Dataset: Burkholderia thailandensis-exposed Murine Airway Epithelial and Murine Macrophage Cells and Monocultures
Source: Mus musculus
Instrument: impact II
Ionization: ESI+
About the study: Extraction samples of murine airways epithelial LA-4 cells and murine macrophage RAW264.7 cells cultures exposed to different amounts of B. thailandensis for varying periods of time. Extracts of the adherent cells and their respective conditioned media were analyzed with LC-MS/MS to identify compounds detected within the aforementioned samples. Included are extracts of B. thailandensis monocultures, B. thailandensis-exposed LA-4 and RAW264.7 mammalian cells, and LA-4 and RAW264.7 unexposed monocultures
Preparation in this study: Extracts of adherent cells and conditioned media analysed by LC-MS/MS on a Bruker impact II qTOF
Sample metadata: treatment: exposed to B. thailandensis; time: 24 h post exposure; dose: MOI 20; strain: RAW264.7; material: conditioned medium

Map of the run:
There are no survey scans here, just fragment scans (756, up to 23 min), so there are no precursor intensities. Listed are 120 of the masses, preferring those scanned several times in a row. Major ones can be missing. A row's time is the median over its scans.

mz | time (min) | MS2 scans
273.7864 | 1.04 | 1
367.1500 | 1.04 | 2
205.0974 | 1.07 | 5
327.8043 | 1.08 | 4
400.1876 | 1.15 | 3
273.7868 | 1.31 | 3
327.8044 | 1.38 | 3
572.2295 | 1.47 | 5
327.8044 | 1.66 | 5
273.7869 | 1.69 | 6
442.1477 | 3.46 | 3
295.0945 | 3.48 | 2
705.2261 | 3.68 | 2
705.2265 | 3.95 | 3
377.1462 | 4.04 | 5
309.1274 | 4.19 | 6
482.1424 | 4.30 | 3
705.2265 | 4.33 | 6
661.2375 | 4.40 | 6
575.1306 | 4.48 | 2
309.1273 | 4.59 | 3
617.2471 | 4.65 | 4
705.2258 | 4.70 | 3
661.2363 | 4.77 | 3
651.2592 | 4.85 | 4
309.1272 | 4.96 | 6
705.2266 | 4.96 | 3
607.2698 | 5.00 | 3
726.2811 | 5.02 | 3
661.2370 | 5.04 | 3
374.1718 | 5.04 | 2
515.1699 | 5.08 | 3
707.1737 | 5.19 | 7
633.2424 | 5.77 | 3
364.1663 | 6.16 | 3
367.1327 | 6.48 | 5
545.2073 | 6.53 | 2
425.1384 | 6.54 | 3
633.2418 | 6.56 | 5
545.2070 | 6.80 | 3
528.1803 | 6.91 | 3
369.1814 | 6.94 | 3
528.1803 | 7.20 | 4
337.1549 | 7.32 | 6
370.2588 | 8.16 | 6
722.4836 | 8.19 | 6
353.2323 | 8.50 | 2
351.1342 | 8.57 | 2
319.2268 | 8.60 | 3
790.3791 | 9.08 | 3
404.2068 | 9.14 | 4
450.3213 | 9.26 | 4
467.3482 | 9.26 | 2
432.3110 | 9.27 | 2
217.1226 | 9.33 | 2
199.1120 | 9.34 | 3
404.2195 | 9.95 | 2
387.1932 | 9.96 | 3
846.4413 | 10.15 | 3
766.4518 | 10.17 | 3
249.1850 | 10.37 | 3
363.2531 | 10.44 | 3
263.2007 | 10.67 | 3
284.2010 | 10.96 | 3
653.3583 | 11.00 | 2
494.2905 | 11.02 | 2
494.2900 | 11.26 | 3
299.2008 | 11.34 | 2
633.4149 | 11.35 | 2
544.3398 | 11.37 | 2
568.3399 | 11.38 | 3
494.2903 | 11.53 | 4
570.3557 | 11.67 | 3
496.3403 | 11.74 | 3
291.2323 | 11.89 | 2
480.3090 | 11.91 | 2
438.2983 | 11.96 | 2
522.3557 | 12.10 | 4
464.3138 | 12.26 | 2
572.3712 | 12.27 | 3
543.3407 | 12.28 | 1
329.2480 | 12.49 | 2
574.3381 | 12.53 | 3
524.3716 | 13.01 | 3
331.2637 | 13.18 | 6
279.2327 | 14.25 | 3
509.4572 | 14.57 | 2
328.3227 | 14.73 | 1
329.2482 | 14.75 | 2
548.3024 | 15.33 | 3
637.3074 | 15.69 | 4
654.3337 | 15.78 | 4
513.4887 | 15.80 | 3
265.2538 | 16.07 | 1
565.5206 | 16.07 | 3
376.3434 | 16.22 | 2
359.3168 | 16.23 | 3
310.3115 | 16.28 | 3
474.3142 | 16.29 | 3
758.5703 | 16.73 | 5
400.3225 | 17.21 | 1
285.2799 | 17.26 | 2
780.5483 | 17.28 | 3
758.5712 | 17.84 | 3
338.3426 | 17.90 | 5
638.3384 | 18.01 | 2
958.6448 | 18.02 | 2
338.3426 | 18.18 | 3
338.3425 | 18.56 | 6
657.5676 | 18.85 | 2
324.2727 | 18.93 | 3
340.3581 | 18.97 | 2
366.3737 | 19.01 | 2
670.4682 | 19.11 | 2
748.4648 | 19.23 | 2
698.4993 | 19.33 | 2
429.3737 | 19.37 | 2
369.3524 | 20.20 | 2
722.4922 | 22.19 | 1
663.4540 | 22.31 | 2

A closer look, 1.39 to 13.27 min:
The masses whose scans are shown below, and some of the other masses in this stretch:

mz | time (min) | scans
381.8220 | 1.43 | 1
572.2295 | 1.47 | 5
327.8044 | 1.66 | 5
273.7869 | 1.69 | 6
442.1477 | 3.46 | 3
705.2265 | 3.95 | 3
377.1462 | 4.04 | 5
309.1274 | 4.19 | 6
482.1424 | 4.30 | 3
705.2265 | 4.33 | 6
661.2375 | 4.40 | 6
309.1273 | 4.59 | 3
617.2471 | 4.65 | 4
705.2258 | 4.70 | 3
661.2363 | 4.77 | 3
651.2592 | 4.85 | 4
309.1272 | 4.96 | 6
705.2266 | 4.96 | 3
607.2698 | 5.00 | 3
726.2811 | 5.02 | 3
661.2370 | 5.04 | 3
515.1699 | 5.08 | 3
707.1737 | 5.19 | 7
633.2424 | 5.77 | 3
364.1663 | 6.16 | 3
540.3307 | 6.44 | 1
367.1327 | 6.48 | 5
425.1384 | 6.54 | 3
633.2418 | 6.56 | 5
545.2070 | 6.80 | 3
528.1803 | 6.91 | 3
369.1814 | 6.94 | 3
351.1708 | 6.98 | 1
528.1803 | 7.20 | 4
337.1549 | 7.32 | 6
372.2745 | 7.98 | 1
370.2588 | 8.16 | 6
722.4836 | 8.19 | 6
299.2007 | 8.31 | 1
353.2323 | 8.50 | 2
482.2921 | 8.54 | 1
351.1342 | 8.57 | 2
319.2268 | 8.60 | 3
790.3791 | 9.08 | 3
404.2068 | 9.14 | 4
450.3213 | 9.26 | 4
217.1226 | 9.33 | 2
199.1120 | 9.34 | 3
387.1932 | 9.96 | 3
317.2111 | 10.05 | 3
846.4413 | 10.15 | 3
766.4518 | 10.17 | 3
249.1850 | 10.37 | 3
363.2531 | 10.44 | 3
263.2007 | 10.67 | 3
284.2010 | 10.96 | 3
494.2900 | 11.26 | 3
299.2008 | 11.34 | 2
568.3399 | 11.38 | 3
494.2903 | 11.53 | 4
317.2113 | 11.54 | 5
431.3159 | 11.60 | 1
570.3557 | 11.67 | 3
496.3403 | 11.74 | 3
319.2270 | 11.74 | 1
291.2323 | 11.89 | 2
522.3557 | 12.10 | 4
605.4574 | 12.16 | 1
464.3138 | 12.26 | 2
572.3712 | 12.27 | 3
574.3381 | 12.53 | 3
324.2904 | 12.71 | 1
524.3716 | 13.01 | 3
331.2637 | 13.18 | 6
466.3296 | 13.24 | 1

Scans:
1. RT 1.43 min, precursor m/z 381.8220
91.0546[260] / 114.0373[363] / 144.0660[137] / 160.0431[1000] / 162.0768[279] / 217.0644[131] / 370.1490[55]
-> Fragments with one fitting formula: 144.0660 C6H10NO3+, 91.0546 C7H7+. Commonly read as 91.0546 (benzyl or tropylium), though other structures fit.

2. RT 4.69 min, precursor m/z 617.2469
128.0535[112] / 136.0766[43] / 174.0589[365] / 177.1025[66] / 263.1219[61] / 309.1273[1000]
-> The ion is C30H41N4O6S2+. Likely class: Carboxylic acids and derivatives.
Peaks:
128.0535 C6H10NS+
136.0766 C8H10NO+
174.0589 C7H12NO2S+
177.1025 C10H13N2O+
263.1219 C14H19N2OS+

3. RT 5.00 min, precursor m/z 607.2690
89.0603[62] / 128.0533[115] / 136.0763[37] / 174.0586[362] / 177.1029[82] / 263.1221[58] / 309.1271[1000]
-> Fragments with one fitting formula: 89.0603 C4H9O2+. Ranked ion formulas (unconfirmed): C30H43N2O9S+ 0.27.

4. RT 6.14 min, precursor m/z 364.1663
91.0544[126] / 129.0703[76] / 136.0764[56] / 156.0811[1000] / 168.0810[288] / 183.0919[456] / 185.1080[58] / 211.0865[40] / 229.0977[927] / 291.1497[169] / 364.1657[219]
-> Ion C21H22N3O3+, likely [M+H]+ of C21H21N3O3; structure open.
Possible structures for C21H21N3O3 [M+H]+ (probability):
O=C(Cc1ccccc1)NCC1NC(C(=O)O)Cc2c1[nH]c1ccccc21 (in silico), p=0.22
none of these, p=0.78
Peaks:
91.0544 C7H7+
129.0703 C10H9+
136.0764 C8H10NO+
156.0811 C11H10N+
168.0810 C12H10N+ (C9H12N2O3 lost)
183.0919 C12H11N2+ (C9H11NO3 lost)
185.1080 C12H13N2+ (C9H9NO3 lost)
211.0865 C13H11N2O+ (C8H11NO2 lost)
229.0977 C13H13N2O2+ (C8H9NO lost)
291.1497 C19H19N2O+ (C2H3NO2 lost)
364.1657 precursor

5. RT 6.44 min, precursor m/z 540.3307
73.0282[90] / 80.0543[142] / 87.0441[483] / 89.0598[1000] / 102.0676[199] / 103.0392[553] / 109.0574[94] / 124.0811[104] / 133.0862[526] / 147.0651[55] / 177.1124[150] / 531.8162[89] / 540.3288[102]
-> Ranked ion formulas (unconfirmed): C25H51NO9P+ 0.58. Top candidate: [M+H]+ of C25H50NO9P. Under C25H51NO9P+: assigned ions: 177.1124 C8H17O4+, 147.0651 C6H11O4+, 133.0862 C6H13O3+, 103.0392 C4H7O3+, 89.0598 C4H9O2+, 87.0441 C4H7O2+, 73.0282 C3H5O2+.

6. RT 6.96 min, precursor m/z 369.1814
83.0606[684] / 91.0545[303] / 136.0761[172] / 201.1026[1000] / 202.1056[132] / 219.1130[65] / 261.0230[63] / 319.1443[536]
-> Ion C21H25N2O4+, likely [M+H]+ of C21H24N2O4; structure open.
Peaks:
83.0606 C4H7N2+
91.0545 C7H7+
136.0761 C8H10NO+
201.1026 C12H13N2O+ (C9H12O3 lost)
219.1130 C12H15N2O2+ (C9H10O2 lost)
319.1443 C20H19N2O2+

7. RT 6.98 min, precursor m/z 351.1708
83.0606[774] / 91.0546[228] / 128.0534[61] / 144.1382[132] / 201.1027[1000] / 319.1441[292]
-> Comes out with scan 6, and the two masses fit one molecule, C21H24N2O4, as [M+H]+ there and [M+H-H2O]+ here. The ion is then C21H23N2O3+.
Peaks:
83.0606 C4H7N2+
91.0546 C7H7+
201.1027 C12H13N2O+ (C9H10O2 lost)
319.1441 C20H19N2O2+ (CH4O lost)

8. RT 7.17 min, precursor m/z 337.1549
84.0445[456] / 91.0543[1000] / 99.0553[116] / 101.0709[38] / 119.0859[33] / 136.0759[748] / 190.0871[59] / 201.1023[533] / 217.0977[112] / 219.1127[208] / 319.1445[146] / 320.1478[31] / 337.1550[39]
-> The ion is C20H21N2O3+.
Peaks:
84.0445 C4H6NO+
91.0543 C7H7+
99.0553 C4H7N2O+
136.0759 C8H10NO+
190.0871 C11H12NO2+ (C9H9NO lost)
201.1023 C12H13N2O+ (C8H8O2 lost)
217.0977 C12H13N2O2+ (C8H8O lost)
219.1127 C12H15N2O2+ (C8H6O lost)
319.1445 C20H19N2O2+ (H2O lost)
337.1550 precursor

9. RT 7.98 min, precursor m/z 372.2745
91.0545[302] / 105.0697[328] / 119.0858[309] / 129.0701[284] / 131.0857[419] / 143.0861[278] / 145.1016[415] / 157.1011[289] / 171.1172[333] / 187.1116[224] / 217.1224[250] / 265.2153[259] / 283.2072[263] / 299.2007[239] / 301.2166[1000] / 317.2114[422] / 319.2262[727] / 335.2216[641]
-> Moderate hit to dinoprost, CCCCCC(O)C=CC1C(O)CC(O)C1CC=CCCCC(=O)O; C20H34O5 as [M+NH4]+. The formula is firmer than the structure.
Peaks:
91.0545 C7H7+
105.0697 C8H9+
119.0858 C9H11+
129.0701 C10H9+
131.0857 C10H11+
143.0861 C11H11+
145.1016 C11H13+
157.1011 C12H13+
171.1172 C13H15+
187.1116 C13H15O+
283.2072 C20H27O+
301.2166 C20H29O2+
319.2262 C20H31O3+ (2 H2O + NH3 lost)

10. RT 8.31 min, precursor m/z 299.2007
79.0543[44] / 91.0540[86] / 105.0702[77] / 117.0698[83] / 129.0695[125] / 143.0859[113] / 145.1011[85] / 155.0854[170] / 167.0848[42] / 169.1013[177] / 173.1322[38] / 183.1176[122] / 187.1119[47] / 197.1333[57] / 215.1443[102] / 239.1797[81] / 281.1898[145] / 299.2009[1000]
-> The ion is C20H27O2+.
Peaks:
79.0543 C6H7+
91.0540 C7H7+
105.0702 C8H9+ (C12H18O2 lost)
117.0698 C9H9+ (C11H18O2 lost)
129.0695 C10H9+ (C10H18O2 lost)
143.0859 C11H11+ (C9H16O2 lost)
145.1011 C11H13+ (C9H14O2 lost)
155.0854 C12H11+ (C8H16O2 lost)
169.1013 C13H13+ (C7H14O2 lost)
173.1322 C13H17+ (C7H10O2 lost)
183.1176 C14H15+ (C6H12O2 lost)
187.1119 C13H15O+ (C7H12O lost)
197.1333 C15H17+ (C5H10O2 lost)
215.1443 C15H19O+ (C5H8O lost)
239.1797 C18H23+ (C2H4O2 lost)
281.1898 C20H25O+ (H2O lost)
299.2009 precursor

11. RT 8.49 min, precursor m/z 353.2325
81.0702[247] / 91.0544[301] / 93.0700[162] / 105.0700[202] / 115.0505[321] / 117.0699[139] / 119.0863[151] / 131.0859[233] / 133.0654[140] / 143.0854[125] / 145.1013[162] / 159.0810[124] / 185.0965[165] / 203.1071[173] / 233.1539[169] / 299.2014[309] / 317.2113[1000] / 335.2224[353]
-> Ion C20H33O5+, likely [M+H]+ of C20H32O5; structure open.
Peaks:
81.0702 C6H9+
91.0544 C7H7+
93.0700 C7H9+
105.0700 C8H9+
117.0699 C9H9+
119.0863 C9H11+
131.0859 C10H11+
133.0654 C9H9O+
143.0854 C11H11+
145.1013 C11H13+
159.0810 C11H11O+
185.0965 C13H13O+
233.1539 C15H21O2+ (C5H12O3 lost)
299.2014 C20H27O2+ (3 H2O lost)
317.2113 C20H29O3+ (2 H2O lost)
335.2224 C20H31O4+ (H2O lost)

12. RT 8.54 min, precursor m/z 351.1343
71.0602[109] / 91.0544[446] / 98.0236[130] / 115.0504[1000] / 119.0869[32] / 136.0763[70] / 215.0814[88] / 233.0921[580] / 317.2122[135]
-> Ion formula probably C20H19N2O4+.
Peaks:
71.0602 C3H7N2+
91.0544 C7H7+
98.0236 C4H4NO2+
115.0504 C4H7N2O2+
136.0763 C8H10NO+
215.0814 C12H11N2O2+ (C8H8O2 lost)
233.0921 C12H13N2O3+ (C8H6O lost)

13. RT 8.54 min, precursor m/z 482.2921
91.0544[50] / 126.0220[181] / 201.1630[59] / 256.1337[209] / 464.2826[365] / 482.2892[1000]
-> Neutral losses: H2O to 464.2826. Ranked ion formulas (unconfirmed): C26H44NO5S+ 0.57. Under C26H44NO5S+: fragments: 464.2826 C26H42NO4S+, 256.1337 C16H18NO2+, 126.0220 C2H8NO3S+, 91.0544 C7H7+.

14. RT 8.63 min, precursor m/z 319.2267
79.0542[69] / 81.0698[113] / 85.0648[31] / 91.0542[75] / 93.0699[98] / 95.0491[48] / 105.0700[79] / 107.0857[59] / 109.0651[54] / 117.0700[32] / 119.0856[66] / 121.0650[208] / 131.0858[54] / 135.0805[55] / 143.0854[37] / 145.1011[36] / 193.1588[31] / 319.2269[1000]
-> The ion is C20H31O3+.
Possible structures (probability):
CCCCCCC=CC1=C(CC=CCCCC(=O)O)C(=O)CC1 as [M+H]+, p=0.13
Prostaglandin A1, CCCCCC(O)C=CC1C=CC(=O)C1CCCCCCC(=O)O as [M+H-H2O]+, p=0.05
CCCCCC=CC=C1C(=O)CCC1CC=CCCCC(=O)O as [M+H]+, p=0.04
CCCCCC(O)C=CC1=C(CCCCCCC(=O)O)CCC1=O as [M+H-H2O]+, p=0.03
none of these, p=0.75
Peaks:
79.0542 C6H7+
81.0698 C6H9+
85.0648 C5H9O+
91.0542 C7H7+
93.0699 C7H9+
95.0491 C6H7O+
105.0700 C8H9+
107.0857 C8H11+
109.0651 C7H9O+
117.0700 C9H9+
119.0856 C9H11+
121.0650 C8H9O+ (C12H22O2 lost)
131.0858 C10H11+ (C10H20O3 lost)
135.0805 C9H11O+ (C11H20O2 lost)
143.0854 C11H11+ (C9H20O3 lost)
145.1011 C11H13+ (C9H18O3 lost)
193.1588 C13H21O+ (C7H10O2 lost)
319.2269 precursor

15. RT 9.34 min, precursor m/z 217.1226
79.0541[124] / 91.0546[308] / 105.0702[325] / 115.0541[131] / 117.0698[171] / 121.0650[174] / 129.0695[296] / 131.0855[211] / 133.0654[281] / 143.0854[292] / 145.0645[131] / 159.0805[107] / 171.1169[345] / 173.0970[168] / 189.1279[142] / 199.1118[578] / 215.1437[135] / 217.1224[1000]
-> The ion is C14H17O2+.
Peaks:
79.0541 C6H7+ (C8H10O2 lost)
91.0546 C7H7+ (C7H10O2 lost)
105.0702 C8H9+ (C6H8O2 lost)
115.0541 C9H7+ (C5H10O2 lost)
117.0698 C9H9+ (C5H8O2 lost)
121.0650 C8H9O+ (C6H8O lost)
129.0695 C10H9+ (C4H8O2 lost)
131.0855 C10H11+ (C4H6O2 lost)
133.0654 C9H9O+ (C5H8O lost)
143.0854 C11H11+ (C3H6O2 lost)
145.0645 C10H9O+ (C4H8O lost)
159.0805 C11H11O+ (C3H6O lost)
171.1169 C13H15+ (CH2O2 lost)
173.0970 C12H13O+ (C2H4O lost)
189.1279 C13H17O+ (CO lost)
199.1118 C14H15O+ (H2O lost)
217.1224 precursor

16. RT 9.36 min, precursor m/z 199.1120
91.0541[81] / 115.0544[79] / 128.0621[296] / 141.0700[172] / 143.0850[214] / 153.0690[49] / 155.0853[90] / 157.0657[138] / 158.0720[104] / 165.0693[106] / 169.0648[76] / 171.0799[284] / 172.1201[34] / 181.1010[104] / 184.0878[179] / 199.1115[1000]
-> The ion is C14H15O+.
Peaks:
91.0541 C7H7+ (C7H8O lost)
115.0544 C9H7+ (C5H8O lost)
128.0621 C10H8+•
141.0700 C11H9+ (C3H6O lost)
143.0850 C11H11+ (C3H4O lost)
155.0853 C12H11+ (C2H4O lost)
157.0657 C11H9O+ (C3H6 lost)
158.0720 C11H10O+•
165.0693 C13H9+
169.0648 C12H9O+ (C2H6 lost)
171.0799 C12H11O+ (C2H4 lost)
181.1010 C14H13+ (H2O lost)
184.0878 C13H12O+•
199.1115 precursor

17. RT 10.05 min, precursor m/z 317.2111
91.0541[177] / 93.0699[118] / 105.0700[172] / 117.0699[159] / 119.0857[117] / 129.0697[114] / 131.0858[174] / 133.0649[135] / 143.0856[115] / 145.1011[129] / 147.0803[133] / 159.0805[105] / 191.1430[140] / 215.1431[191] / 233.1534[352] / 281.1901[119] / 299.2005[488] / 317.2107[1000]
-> The ion is C20H29O3+.
Peaks:
91.0541 C7H7+
93.0699 C7H9+
105.0700 C8H9+
117.0699 C9H9+
119.0857 C9H11+ (C11H18O3 lost)
129.0697 C10H9+ (C10H20O3 lost)
131.0858 C10H11+ (C10H18O3 lost)
133.0649 C9H9O+ (C11H20O2 lost)
143.0856 C11H11+ (C9H18O3 lost)
145.1011 C11H13+ (C9H16O3 lost)
147.0803 C10H11O+ (C10H18O2 lost)
159.0805 C11H11O+ (C9H18O2 lost)
191.1430 C13H19O+ (C7H10O2 lost)
215.1431 C15H19O+ (C5H10O2 lost)
233.1534 C15H21O2+ (C5H8O lost)
281.1901 C20H25O+ (2 H2O lost)
299.2005 C20H27O2+ (H2O lost)
317.2107 precursor

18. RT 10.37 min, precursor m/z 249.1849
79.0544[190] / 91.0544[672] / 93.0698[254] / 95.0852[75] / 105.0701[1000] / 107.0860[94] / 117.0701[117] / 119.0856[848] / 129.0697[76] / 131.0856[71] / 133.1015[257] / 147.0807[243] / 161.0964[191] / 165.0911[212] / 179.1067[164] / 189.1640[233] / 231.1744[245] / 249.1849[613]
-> Ion C16H25O2+, likely [M+H]+ of C16H24O2; structure open.
Peaks:
79.0544 C6H7+ (C10H18O2 lost)
91.0544 C7H7+ (C9H18O2 lost)
93.0698 C7H9+ (C9H16O2 lost)
95.0852 C7H11+ (C9H14O2 lost)
105.0701 C8H9+ (C8H16O2 lost)
107.0860 C8H11+ (C8H14O2 lost)
117.0701 C9H9+ (C7H16O2 lost)
119.0856 C9H11+ (C7H14O2 lost)
129.0697 C10H9+
131.0856 C10H11+ (C6H14O2 lost)
133.1015 C10H13+ (C6H12O2 lost)
147.0807 C10H11O+ (C6H14O lost)
161.0964 C11H13O+ (C5H12O lost)
165.0911 C10H13O2+ (C6H12 lost)
179.1067 C11H15O2+ (C5H10 lost)
189.1640 C14H21+ (C2H4O2 lost)
231.1744 C16H23O+ (H2O lost)
249.1849 precursor

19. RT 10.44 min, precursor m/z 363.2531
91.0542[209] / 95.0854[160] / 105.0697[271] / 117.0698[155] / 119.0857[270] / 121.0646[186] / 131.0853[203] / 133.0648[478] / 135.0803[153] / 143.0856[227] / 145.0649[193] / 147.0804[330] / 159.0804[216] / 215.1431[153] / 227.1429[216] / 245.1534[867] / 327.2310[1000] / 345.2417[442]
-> The ion is C22H35O4+.
Peaks:
91.0542 C7H7+
95.0854 C7H11+
105.0697 C8H9+
117.0698 C9H9+
119.0857 C9H11+
121.0646 C8H9O+
131.0853 C10H11+
133.0648 C9H9O+
135.0803 C9H11O+
143.0856 C11H11+
145.0649 C10H9O+
147.0804 C10H11O+
159.0804 C11H11O+
215.1431 C15H19O+ (C7H16O3 lost)
245.1534 C16H21O2+ (C6H14O2 lost)
327.2310 C22H31O2+ (2 H2O lost)
345.2417 C22H33O3+ (H2O lost)

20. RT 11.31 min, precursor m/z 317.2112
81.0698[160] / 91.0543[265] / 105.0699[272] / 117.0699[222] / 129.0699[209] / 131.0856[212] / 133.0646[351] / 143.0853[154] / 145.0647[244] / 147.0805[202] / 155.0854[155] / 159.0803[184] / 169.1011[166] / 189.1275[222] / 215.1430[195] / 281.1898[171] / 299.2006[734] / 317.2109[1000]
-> The ion is C20H29O3+.
Peaks:
81.0698 C6H9+
91.0543 C7H7+
105.0699 C8H9+
117.0699 C9H9+
129.0699 C10H9+ (C10H20O3 lost)
131.0856 C10H11+ (C10H18O3 lost)
133.0646 C9H9O+ (C11H20O2 lost)
143.0853 C11H11+ (C9H18O3 lost)
145.0647 C10H9O+ (C10H20O2 lost)
147.0805 C10H11O+ (C10H18O2 lost)
155.0854 C12H11+ (C8H18O3 lost)
159.0803 C11H11O+ (C9H18O2 lost)
169.1011 C13H13+ (C7H16O3 lost)
189.1275 C13H17O+ (C7H12O2 lost)
215.1430 C15H19O+ (C5H10O2 lost)
281.1898 C20H25O+ (2 H2O lost)
299.2006 C20H27O2+ (H2O lost)
317.2109 precursor

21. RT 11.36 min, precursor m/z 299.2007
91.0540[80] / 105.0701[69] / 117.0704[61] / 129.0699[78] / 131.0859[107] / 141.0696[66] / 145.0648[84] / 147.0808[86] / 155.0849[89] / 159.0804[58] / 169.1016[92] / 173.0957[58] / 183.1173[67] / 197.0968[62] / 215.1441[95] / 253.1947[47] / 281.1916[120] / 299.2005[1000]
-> The ion is C20H27O2+.
Peaks:
91.0540 C7H7+
105.0701 C8H9+ (C12H18O2 lost)
117.0704 C9H9+ (C11H18O2 lost)
129.0699 C10H9+ (C10H18O2 lost)
131.0859 C10H11+ (C10H16O2 lost)
141.0696 C11H9+ (C9H18O2 lost)
145.0648 C10H9O+ (C10H18O lost)
147.0808 C10H11O+ (C10H16O lost)
155.0849 C12H11+ (C8H16O2 lost)
159.0804 C11H11O+ (C9H16O lost)
169.1016 C13H13+ (C7H14O2 lost)
173.0957 C12H13O+ (C8H14O lost)
183.1173 C14H15+ (C6H12O2 lost)
197.0968 C14H13O+ (C6H14O lost)
215.1441 C15H19O+ (C5H8O lost)
253.1947 C19H25+ (CH2O2 lost)
281.1916 C20H25O+ (H2O lost)
299.2005 precursor

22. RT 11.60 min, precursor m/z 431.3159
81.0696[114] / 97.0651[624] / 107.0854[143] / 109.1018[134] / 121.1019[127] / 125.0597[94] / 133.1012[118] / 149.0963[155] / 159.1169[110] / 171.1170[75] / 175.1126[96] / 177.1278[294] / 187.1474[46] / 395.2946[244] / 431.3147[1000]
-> The ion is C27H43O4+.
Peaks:
81.0696 C6H9+
97.0651 C6H9O+
107.0854 C8H11+
109.1018 C8H13+
121.1019 C9H13+
125.0597 C7H9O2+
133.1012 C10H13+
149.0963 C10H13O+
159.1169 C12H15+
171.1170 C13H15+
175.1126 C12H15O+
177.1278 C12H17O+
395.2946 C27H39O2+ (2 H2O lost)
431.3147 precursor

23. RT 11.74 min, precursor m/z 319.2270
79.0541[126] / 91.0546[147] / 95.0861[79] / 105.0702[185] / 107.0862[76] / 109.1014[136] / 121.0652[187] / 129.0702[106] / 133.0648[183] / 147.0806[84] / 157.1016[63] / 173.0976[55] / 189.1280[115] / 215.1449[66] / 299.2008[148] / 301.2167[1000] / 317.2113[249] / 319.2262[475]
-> The ion is C20H31O3+.
Peaks:
79.0541 C6H7+
91.0546 C7H7+
95.0861 C7H11+
105.0702 C8H9+
107.0862 C8H11+
109.1014 C8H13+
121.0652 C8H9O+ (C12H22O2 lost)
129.0702 C10H9+ (C10H22O3 lost)
133.0648 C9H9O+ (C11H22O2 lost)
147.0806 C10H11O+ (C10H20O2 lost)
157.1016 C12H13+ (C8H18O3 lost)
189.1280 C13H17O+ (C7H14O2 lost)
301.2167 C20H29O2+ (H2O lost)
319.2262 precursor

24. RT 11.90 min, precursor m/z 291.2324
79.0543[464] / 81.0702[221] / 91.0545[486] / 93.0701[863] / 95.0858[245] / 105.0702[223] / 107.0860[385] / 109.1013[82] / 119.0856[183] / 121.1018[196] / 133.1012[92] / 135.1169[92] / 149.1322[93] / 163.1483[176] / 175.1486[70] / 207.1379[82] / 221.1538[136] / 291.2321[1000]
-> The ion is C19H31O2+. Likely class: Fatty Acyls.
Peaks:
79.0543 C6H7+
81.0702 C6H9+
91.0545 C7H7+
93.0701 C7H9+ (C12H22O2 lost)
95.0858 C7H11+ (C12H20O2 lost)
105.0702 C8H9+ (C11H22O2 lost)
107.0860 C8H11+ (C11H20O2 lost)
109.1013 C8H13+ (C11H18O2 lost)
119.0856 C9H11+ (C10H20O2 lost)
121.1018 C9H13+ (C10H18O2 lost)
133.1012 C10H13+ (C9H18O2 lost)
135.1169 C10H15+ (C9H16O2 lost)
149.1322 C11H17+ (C8H14O2 lost)
163.1483 C12H19+ (C7H12O2 lost)
175.1486 C13H19+ (C6H12O2 lost)
207.1379 C13H19O2+ (C6H12 lost)
221.1538 C14H21O2+ (C5H10 lost)
291.2321 precursor

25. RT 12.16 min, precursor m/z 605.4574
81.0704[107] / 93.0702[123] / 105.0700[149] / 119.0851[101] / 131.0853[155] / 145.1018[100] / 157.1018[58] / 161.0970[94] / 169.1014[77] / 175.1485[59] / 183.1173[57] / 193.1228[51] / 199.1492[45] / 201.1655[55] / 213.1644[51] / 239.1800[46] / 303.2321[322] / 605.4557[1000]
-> The ion is C40H61O4+.
Peaks:
81.0704 C6H9+
93.0702 C7H9+
105.0700 C8H9+
119.0851 C9H11+
131.0853 C10H11+
145.1018 C11H13+
157.1018 C12H13+
161.0970 C11H13O+
169.1014 C13H13+
175.1485 C13H19+
183.1173 C14H15+
193.1228 C12H17O2+
199.1492 C15H19+
213.1644 C16H21+
239.1800 C18H23+
303.2321 C20H31O2+
605.4557 precursor

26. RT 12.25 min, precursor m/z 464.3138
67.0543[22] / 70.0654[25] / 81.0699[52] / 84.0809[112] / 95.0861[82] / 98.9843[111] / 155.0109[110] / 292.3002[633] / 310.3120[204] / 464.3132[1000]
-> Tentative: LPE O-18:2 (C23H46NO6P, [M+H]+). The chain is known only by its carbons and double bonds.
Peaks:
70.0654 C4H8N+
81.0699 C6H9+
84.0809 C5H10N+
95.0861 C7H11+
98.9843 H4O4P+
155.0109 C3H8O5P+
292.3002 C20H38N+ (C3H9O6P lost)
310.3120 C20H40NO+ (C3H7O5P lost)
464.3132 precursor

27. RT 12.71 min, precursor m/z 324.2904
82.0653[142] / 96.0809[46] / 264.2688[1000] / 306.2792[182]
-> The ion is C20H38NO2+.
Peaks:
82.0653 C5H8N+
96.0809 C6H10N+
264.2688 C18H34N+ (C2H4O2 lost)
306.2792 C20H36NO+ (H2O lost)

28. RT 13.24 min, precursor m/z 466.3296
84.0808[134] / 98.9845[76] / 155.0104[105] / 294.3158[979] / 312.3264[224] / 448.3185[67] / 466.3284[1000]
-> Ion C23H49NO6P+, likely [M+H]+ of C23H48NO6P; structure open.
Peaks:
84.0808 C5H10N+
98.9845 H4O4P+
155.0104 C3H8O5P+
294.3158 C20H40N+ (C3H9O6P lost)
312.3264 C20H42NO+ (C3H7O5P lost)
448.3185 C23H47NO5P+ (H2O lost)
466.3284 precursor

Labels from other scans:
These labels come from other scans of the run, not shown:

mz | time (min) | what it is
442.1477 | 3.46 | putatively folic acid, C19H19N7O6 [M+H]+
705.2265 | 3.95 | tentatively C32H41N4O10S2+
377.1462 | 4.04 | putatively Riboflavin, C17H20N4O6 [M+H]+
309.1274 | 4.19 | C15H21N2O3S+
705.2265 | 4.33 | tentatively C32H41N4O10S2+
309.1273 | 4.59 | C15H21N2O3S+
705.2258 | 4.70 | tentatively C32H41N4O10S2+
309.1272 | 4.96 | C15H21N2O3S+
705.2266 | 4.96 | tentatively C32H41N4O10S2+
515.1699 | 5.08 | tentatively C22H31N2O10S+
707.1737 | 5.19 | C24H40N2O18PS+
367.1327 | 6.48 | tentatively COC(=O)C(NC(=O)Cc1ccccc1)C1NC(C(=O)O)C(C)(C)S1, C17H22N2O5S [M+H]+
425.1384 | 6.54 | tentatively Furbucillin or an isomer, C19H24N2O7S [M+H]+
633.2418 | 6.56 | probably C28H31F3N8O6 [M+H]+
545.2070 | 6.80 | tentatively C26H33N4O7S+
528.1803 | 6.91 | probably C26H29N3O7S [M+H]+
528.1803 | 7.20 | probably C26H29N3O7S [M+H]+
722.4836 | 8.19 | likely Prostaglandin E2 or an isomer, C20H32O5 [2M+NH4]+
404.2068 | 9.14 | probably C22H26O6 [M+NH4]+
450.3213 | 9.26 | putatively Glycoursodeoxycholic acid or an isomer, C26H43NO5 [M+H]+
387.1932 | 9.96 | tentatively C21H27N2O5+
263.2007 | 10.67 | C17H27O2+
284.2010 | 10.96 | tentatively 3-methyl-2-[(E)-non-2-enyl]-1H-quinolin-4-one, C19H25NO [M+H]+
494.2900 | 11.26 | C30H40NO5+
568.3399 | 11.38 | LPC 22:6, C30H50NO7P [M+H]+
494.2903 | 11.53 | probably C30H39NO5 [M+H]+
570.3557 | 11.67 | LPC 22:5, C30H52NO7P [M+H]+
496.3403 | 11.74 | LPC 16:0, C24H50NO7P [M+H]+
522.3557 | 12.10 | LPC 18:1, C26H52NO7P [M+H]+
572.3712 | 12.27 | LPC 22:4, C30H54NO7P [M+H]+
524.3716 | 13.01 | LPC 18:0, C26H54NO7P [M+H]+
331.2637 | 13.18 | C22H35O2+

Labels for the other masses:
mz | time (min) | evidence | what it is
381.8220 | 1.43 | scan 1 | unknown
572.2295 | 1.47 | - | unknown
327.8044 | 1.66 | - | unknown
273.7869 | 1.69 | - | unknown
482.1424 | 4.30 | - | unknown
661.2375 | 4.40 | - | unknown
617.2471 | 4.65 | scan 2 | C30H41N4O6S2+
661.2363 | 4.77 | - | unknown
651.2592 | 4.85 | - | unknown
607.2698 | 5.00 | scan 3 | unknown
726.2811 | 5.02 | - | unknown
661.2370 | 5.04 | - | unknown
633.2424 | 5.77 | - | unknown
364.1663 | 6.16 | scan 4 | probably C21H21N3O3 [M+H]+
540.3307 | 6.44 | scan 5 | unknown
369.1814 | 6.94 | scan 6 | probably C21H24N2O4 [M+H]+
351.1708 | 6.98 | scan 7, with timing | probably [M+H-H2O]+ of the molecule that gives 369.1814 (C21H24N2O4)
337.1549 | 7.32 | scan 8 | C20H21N2O3+
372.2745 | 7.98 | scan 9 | tentatively dinoprost or an isomer, C20H34O5 [M+NH4]+
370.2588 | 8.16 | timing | probably [M+NH4]+ of the molecule that gives 722.4836 (likely Prostaglandin E2 or an isomer)
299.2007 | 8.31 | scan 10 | C20H27O2+
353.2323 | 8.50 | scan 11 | probably C20H32O5 [M+H]+
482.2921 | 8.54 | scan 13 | unknown
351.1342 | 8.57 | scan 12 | tentatively C20H19N2O4+
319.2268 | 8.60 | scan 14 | C20H31O3+
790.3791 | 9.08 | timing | probably [2M+NH4]+ of the molecule that gives 404.2068 (C22H26O6)
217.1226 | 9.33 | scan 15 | C14H17O2+
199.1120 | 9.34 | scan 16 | C14H15O+
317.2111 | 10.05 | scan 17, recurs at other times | C20H29O3+ (perhaps background, or a peak's tail)
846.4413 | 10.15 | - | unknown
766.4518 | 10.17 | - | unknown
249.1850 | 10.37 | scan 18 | probably C16H24O2 [M+H]+
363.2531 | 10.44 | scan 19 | C22H35O4+
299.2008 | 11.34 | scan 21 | C20H27O2+
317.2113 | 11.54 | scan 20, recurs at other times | C20H29O3+ (perhaps background, or a peak's tail)
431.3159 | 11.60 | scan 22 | C27H43O4+
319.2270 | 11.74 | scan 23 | C20H31O3+
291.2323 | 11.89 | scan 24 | C19H31O2+
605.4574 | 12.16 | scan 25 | C40H61O4+
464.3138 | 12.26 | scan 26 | tentatively LPE O-18:2 or an isomer, C23H46NO6P [M+H]+
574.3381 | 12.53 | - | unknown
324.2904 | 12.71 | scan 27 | C20H38NO2+
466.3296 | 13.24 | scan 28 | probably C23H48NO6P [M+H]+

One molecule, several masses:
- At 6.94 min, 2 masses probably come from one molecule, C21H24N2O4: 369.1814 [M+H]+ and 351.1708 [M+H-H2O]+.
- At 8.19 min, 2 masses probably come from one molecule, likely Prostaglandin E2 or an isomer (C20H32O5): 722.4836 [2M+NH4]+ and 370.2588 [M+NH4]+.
- At 9.14 min, 2 masses probably come from one molecule, C22H26O6: 404.2068 [M+NH4]+ and 790.3791 [2M+NH4]+.